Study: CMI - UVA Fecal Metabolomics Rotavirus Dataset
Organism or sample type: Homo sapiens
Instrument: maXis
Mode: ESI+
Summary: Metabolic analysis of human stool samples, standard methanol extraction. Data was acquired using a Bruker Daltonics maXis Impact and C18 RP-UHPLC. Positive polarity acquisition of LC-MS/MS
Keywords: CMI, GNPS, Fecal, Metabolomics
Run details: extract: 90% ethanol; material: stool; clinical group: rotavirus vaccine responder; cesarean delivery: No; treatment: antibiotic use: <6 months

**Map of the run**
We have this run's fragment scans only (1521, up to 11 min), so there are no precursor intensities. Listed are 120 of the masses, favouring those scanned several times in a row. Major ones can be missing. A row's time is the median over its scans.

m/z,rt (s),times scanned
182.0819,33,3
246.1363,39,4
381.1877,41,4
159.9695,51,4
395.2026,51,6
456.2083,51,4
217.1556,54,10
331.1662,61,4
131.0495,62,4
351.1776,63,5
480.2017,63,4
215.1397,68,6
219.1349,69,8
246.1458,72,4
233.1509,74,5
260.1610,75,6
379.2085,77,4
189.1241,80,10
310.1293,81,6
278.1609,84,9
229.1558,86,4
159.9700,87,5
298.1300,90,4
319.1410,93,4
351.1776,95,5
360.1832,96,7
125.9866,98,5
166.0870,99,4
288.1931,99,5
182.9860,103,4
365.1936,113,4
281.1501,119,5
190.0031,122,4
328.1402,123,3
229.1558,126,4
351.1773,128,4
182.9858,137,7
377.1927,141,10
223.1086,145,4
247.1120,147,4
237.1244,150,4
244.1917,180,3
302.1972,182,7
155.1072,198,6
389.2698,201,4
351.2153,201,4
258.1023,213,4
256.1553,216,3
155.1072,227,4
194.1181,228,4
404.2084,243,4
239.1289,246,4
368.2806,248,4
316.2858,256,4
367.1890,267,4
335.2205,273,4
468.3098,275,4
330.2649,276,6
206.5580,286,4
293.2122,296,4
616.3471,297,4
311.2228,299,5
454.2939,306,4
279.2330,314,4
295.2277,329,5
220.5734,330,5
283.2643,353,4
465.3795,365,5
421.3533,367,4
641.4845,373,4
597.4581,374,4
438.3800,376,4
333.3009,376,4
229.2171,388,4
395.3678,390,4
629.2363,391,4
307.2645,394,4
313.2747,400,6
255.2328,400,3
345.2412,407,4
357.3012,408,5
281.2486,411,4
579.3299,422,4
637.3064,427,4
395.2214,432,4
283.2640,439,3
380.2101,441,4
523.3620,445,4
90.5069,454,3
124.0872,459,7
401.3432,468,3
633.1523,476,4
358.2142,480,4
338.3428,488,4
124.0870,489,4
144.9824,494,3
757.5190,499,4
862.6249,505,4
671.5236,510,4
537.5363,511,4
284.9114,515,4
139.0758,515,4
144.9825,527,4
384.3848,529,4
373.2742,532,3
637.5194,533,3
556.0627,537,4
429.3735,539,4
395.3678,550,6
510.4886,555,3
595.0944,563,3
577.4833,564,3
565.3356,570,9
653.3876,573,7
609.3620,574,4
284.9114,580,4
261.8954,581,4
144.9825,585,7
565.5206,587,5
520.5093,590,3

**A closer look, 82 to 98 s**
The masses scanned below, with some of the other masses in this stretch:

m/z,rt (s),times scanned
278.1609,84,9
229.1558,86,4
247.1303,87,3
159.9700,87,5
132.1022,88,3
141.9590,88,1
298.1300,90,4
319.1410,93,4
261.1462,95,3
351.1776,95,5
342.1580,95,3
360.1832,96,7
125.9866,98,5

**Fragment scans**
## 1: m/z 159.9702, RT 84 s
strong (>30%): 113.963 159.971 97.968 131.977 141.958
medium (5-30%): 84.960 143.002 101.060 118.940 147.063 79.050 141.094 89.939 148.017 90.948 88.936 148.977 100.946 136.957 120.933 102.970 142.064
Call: Likely inorganic or metal-containing ion. Confidence 0.80.

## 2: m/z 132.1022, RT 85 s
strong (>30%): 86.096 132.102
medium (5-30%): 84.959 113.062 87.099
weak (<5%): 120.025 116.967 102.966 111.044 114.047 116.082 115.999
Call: [M+H]+ of C6H13NO2; a weak lead is Leucine, CC(C)CC(N)C(=O)O or something close to it. Confidence 0.57. Likely class: Carboxylic acids and derivatives. This scan alone may not settle the call.
Peaks: 86.096: C5H12N+ (CH2O2 lost) | 132.102: C6H14NO2+ (precursor)

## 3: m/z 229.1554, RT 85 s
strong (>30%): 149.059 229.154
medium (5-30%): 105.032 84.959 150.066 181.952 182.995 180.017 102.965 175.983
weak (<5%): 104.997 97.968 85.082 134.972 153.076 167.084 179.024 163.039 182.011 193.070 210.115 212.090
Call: Tentative composition C11H21N2O3+. Another ion of the same compound would help confirm this. Much of the strong signal is not assigned to this ion.

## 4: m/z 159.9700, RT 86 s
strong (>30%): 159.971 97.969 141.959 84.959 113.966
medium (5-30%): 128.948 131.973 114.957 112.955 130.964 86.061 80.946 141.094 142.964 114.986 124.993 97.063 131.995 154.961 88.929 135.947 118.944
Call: Tentative composition C4H2NO4S+. This scan alone may not settle the call.

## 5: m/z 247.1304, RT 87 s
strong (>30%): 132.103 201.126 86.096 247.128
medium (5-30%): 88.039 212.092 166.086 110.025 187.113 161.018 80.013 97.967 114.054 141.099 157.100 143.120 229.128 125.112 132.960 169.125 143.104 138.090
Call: Ion C10H19N2O5+, likely [M+H]+ of C10H18N2O5; structure open. Confidence 0.83. Likely class: Carboxylic acids and derivatives.
Peaks: 80.013: C4H2NO+ | 86.096: C5H12N+ (C5H7NO5 lost) | 88.039: C3H6NO2+ (C7H13NO3 lost) | 110.025: C5H4NO2+ | 114.054: C5H8NO2+ (C5H11NO3 lost) | 132.103: C6H14NO2+ (C4H5NO3 lost) | 166.086: C9H12NO2+ | 212.092: C10H14NO4+ (H2O + NH3 lost) | 247.128: C10H19N2O5+ (precursor)
Possible structures for C10H18N2O5 [M+H]+ (probability): aspartylleucine, CC(C)CC(NC(=O)C(N)CC(=O)O)C(=O)O (0.14) | Asp-Ile, CCC(C)C(NC(=O)C(N)CC(=O)O)C(=O)O (0.05) | not listed (0.81)

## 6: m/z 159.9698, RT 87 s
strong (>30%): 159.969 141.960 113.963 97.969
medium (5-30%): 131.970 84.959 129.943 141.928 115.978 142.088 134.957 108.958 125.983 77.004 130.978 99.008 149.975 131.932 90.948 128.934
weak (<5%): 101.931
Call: Likely inorganic or metal-containing ion. Confidence 0.80.

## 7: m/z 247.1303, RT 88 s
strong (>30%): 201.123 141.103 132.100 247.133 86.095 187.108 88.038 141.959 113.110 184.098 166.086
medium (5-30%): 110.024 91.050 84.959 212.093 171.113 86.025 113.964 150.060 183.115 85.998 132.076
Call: Precursor loses H2O + NH3 to 212.093, C2H4O2 to 187.108. By mass alone: 141.103 C7H13N2O+.

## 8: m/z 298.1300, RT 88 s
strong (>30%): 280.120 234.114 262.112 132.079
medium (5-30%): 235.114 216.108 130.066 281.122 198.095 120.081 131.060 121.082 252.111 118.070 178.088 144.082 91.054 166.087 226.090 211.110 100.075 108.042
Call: Ion formula C14H20NO6+; adduct and structure open. This scan alone may not settle the call.

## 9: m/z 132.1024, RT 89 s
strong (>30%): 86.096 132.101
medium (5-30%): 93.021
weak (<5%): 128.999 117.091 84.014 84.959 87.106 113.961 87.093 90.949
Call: Ion C6H14NO2+, likely [M+H]+ of C6H13NO2; structure open. Confidence 0.88. Likely class: Carboxylic acids and derivatives. This scan alone may not settle the call.
Peaks: 86.096: C5H12N+ (CH2O2 lost) | 132.101: C6H14NO2+ (precursor)
Possible structures for C6H13NO2 [M+H]+ (probability): Leucine, CC(C)CC(N)C(=O)O (0.15) | Isoleucine, CCC(C)C(N)C(=O)O (0.04) | N-Methylvaline, CNC(C(=O)O)C(C)C (0.03) | not listed (0.78)

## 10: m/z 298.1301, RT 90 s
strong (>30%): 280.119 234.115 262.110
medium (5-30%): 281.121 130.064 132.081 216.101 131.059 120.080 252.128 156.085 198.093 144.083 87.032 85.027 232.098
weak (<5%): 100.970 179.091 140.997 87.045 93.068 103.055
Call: Ion formula C14H20NO6+; adduct and structure open. This scan alone may not settle the call. Confidence 0.94.
Peaks: 103.055: C8H7+ (C6H13NO6 lost) | 120.080: C8H10N+ (C6H10O6 lost) | 132.081: C9H10N+ (C5H10O6 lost) | 179.091: C7H15O5+ (C7H5NO lost) | 216.101: C13H14NO2+ | 232.098: C13H14NO3+ | 280.119: C14H18NO5+ (H2O lost)

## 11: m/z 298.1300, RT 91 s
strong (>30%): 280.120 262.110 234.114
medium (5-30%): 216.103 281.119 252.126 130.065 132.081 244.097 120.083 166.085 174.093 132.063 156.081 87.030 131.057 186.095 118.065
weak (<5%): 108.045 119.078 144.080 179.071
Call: Ion formula C14H20NO6+; adduct and structure open. This scan alone may not settle the call. Confidence 0.94.
Peaks: 108.045: C6H6NO+ (C8H14O5 lost) | 118.065: C8H8N+ (C6H12O6 lost) | 130.065: C9H8N+ (C5H12O6 lost) | 132.081: C9H10N+ (C5H10O6 lost) | 156.081: C11H10N+ | 216.103: C13H14NO2+ | 244.097: C14H14NO3+ (3 H2O lost) | 280.120: C14H18NO5+ (H2O lost)

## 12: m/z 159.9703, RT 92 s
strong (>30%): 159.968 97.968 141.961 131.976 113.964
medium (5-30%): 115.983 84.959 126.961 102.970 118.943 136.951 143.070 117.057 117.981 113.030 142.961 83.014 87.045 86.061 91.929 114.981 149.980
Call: Likely inorganic or metal-containing ion. Confidence 0.65.

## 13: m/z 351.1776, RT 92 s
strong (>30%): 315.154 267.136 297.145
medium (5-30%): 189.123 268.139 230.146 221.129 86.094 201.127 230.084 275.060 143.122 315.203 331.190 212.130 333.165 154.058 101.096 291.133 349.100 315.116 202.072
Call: Tentative composition C14H27N2O8+. This scan alone may not settle the call.

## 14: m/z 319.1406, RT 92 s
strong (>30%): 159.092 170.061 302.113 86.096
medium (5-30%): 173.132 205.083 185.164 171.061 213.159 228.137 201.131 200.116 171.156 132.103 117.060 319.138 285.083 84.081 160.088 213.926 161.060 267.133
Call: Tentative composition C15H19N4O4+. Confidence 0.67.
Peaks: 84.081: C5H10N+ | 86.096: C5H12N+ | 159.092: C10H11N2+ (C5H8N2O4 lost) | 161.060: C10H9O2+ (C5H10N4O2 lost) | 173.132: C13H17+ (C2H2N4O4 lost) | 228.137: C13H16N4+• | 302.113: C15H16N3O4+ (NH3 lost) | 319.138: C15H19N4O4+ (precursor)
Possible structures for C15H18N4O4 [M+H]+ (probability): Trp-Asn, NC(=O)CC(NC(=O)C(N)Cc1c[nH]c2ccccc12)C(=O)O (0.38) | NC(Cc1c[nH]c2ccccc12)C(=O)NCC(=O)NCC(=O)O (0.05) | not listed (0.57)

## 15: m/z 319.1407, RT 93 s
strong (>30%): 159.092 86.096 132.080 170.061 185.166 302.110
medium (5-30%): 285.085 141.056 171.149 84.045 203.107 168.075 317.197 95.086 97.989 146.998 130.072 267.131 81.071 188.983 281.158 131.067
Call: Ion C15H19N4O4+, likely [M+H]+ of C15H18N4O4; structure open. Confidence 0.81.
Peaks: 84.045: C4H6NO+ | 86.096: C5H12N+ | 95.086: C7H11+ | 132.080: C9H10N+ (C6H9N3O4 lost) | 141.056: C7H9O3+ (C8H10N4O lost) | 159.092: C10H11N2+ (C5H8N2O4 lost) | 203.107: C13H15O2+ (C2H4N4O2 lost)
Possible structures for C15H18N4O4 [M+H]+ (probability): Trp-Asn, NC(=O)CC(NC(=O)C(N)Cc1c[nH]c2ccccc12)C(=O)O (0.38) | NCC(=O)NC(Cc1c[nH]c2ccccc12)C(=O)NCC(=O)O (0.06) | NC(Cc1c[nH]c2ccccc12)C(=O)NCC(=O)NCC(=O)O (0.05) | not listed (0.51)

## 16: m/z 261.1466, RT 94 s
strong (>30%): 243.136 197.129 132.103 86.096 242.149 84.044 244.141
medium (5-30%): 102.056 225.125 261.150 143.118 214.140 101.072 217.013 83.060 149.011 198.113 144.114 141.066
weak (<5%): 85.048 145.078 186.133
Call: Ion C11H21N2O5+, likely [M+H]+ of C11H20N2O5; structure open. Confidence 0.95. Likely class: Carboxylic acids and derivatives.
Peaks: 83.060: C4H7N2+ (C7H14O5 lost) | 84.044: C4H6NO+ (C7H15NO4 lost) | 86.096: C5H12N+ (C6H9NO5 lost) | 101.072: C4H9N2O+ (C7H12O4 lost) | 132.103: C6H14NO2+ (C5H7NO3 lost) | 141.066: C6H9N2O2+ (C5H12O3 lost) | 143.118: C7H15N2O+ (C4H6O4 lost) | 197.129: C10H17N2O2+ (CH2O2 + H2O lost) | 198.113: C10H16NO3+ (CH5NO2 lost)
Possible structures for C11H20N2O5 [M+H]+ (probability): glutamylisoleucine, CCC(C)C(NC(=O)C(N)CCC(=O)O)C(=O)O (0.43) | Glu-Leu, CC(C)CC(NC(=O)C(N)CCC(=O)O)C(=O)O (0.03) | gamma-Glu-Ile, CCC(C)C(NC(=O)CCC(N)C(=O)O)C(=O)O (0.03) | not listed (0.51)

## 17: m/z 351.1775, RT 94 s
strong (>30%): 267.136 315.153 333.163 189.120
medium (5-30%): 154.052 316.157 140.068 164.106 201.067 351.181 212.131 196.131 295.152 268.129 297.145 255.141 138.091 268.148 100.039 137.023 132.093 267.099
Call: Tentative composition C14H27N2O8+.

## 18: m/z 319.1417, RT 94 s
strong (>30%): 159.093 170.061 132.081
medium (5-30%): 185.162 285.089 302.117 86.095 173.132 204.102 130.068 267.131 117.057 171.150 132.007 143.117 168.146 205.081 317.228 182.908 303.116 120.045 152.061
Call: Tentative composition C15H19N4O4+. Confidence 0.65. Likely class: Carboxylic acids and derivatives.
Peaks: 117.057: C8H7N+• | 120.045: C7H6NO+ (C8H13N3O3 lost) | 132.081: C9H10N+ (C6H9N3O4 lost) | 143.117: C7H15N2O+ (C8H4N2O3 lost) | 159.093: C10H11N2+ (C5H8N2O4 lost) | 170.061: C11H8NO+ (C4H11N3O3 lost) | 173.132: C13H17+ (C2H2N4O4 lost) | 204.102: C12H14NO2+ (C3H5N3O2 lost)
Possible structures for C15H18N4O4 [M+H]+ (probability): Trp-Asn, NC(=O)CC(NC(=O)C(N)Cc1c[nH]c2ccccc12)C(=O)O (0.21) | NC(Cc1c[nH]c2ccccc12)C(=O)NCC(=O)NCC(=O)O (0.13) | NCC(=O)NC(Cc1c[nH]c2ccccc12)C(=O)NCC(=O)O (0.05) | not listed (0.61)

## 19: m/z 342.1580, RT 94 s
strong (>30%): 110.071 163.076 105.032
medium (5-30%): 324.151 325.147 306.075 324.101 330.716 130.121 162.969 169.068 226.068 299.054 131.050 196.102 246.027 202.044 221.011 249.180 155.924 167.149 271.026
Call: By mass alone: 110.071 C5H8N3+.

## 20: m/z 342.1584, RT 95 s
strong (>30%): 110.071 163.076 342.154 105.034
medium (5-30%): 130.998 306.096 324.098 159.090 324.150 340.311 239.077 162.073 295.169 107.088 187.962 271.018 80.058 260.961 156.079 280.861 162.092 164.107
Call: By mass alone: 164.107 C10H14NO+, 110.071 C5H8N3+.

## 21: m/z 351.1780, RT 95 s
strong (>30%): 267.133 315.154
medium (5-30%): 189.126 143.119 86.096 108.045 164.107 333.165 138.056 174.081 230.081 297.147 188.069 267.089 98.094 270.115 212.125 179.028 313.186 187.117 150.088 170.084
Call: Tentative composition C14H27N2O8+. This scan alone may not settle the call. Confidence 0.70.
Peaks: 86.096: C5H12N+ | 108.045: C6H6NO+ | 138.056: C7H8NO2+ | 143.119: C7H15N2O+ | 164.107: C10H14NO+ | 267.133: C13H19N2O4+ | 333.165: C14H25N2O7+ (H2O lost)

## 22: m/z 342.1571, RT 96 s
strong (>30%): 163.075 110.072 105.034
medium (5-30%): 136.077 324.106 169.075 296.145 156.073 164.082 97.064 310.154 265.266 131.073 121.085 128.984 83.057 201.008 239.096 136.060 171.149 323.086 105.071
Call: Tentative composition C17H20N5O3+. Confidence 0.59.
Peaks: 97.064: C6H9O+ | 105.034: C7H5O+ | 110.072: C5H8N3+ | 131.073: C9H9N+• | 163.075: C10H11O2+ (C7H9N5O lost) | 164.082: C8H10N3O+ (C9H10N2O2 lost)

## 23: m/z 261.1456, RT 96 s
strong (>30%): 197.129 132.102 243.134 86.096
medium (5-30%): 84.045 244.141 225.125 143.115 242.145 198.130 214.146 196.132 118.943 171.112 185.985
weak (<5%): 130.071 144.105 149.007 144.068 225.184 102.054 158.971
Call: Ion C11H21N2O5+, likely [M+H]+ of C11H20N2O5; structure open. Confidence 0.96. Likely class: Carboxylic acids and derivatives.
Peaks: 84.045: C4H6NO+ (C7H15NO4 lost) | 86.096: C5H12N+ (C6H9NO5 lost) | 102.054: C4H8NO2+ (C7H13NO3 lost) | 132.102: C6H14NO2+ (C5H7NO3 lost) | 171.112: C8H15N2O2+ (C3H6O3 lost) | 197.129: C10H17N2O2+ (CH2O2 + H2O lost) | 225.125: C11H17N2O3+ (2 H2O lost) | 243.134: C11H19N2O4+ (H2O lost)
Possible structures for C11H20N2O5 [M+H]+ (probability): Glu-Leu, CC(C)CC(NC(=O)C(N)CCC(=O)O)C(=O)O (0.17) | glutamylisoleucine, CCC(C)C(NC(=O)C(N)CCC(=O)O)C(=O)O (0.14) | gamma-Glutamylleucine, CC(C)CC(NC(=O)CCC(N)C(=O)O)C(=O)O (0.05) | not listed (0.64)

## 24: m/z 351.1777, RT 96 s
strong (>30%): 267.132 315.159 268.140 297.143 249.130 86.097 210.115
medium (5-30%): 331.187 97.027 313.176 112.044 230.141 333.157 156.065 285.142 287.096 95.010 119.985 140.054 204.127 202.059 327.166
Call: Tentative composition C14H27N2O8+. This scan alone may not settle the call.

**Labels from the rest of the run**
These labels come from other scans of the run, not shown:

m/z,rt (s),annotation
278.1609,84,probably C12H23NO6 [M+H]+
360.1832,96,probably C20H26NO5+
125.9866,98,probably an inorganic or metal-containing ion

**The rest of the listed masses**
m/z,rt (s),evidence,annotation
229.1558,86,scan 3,tentatively C11H21N2O3+ (the spectrum may be mixed)
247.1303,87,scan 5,probably C10H18N2O5 [M+H]+
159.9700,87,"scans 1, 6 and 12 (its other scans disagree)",probably an inorganic or metal-containing ion
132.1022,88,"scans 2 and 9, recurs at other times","tentatively Leucine or an isomer, C6H13NO2 [M+H]+ (perhaps background, or a peak's tail)"
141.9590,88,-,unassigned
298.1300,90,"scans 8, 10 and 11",probably C14H20NO6+
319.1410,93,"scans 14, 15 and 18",probably C15H18N4O4 [M+H]+
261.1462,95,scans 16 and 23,probably C11H20N2O5 [M+H]+
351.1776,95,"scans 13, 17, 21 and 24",tentatively C14H27N2O8+
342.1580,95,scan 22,tentatively C17H20N5O3+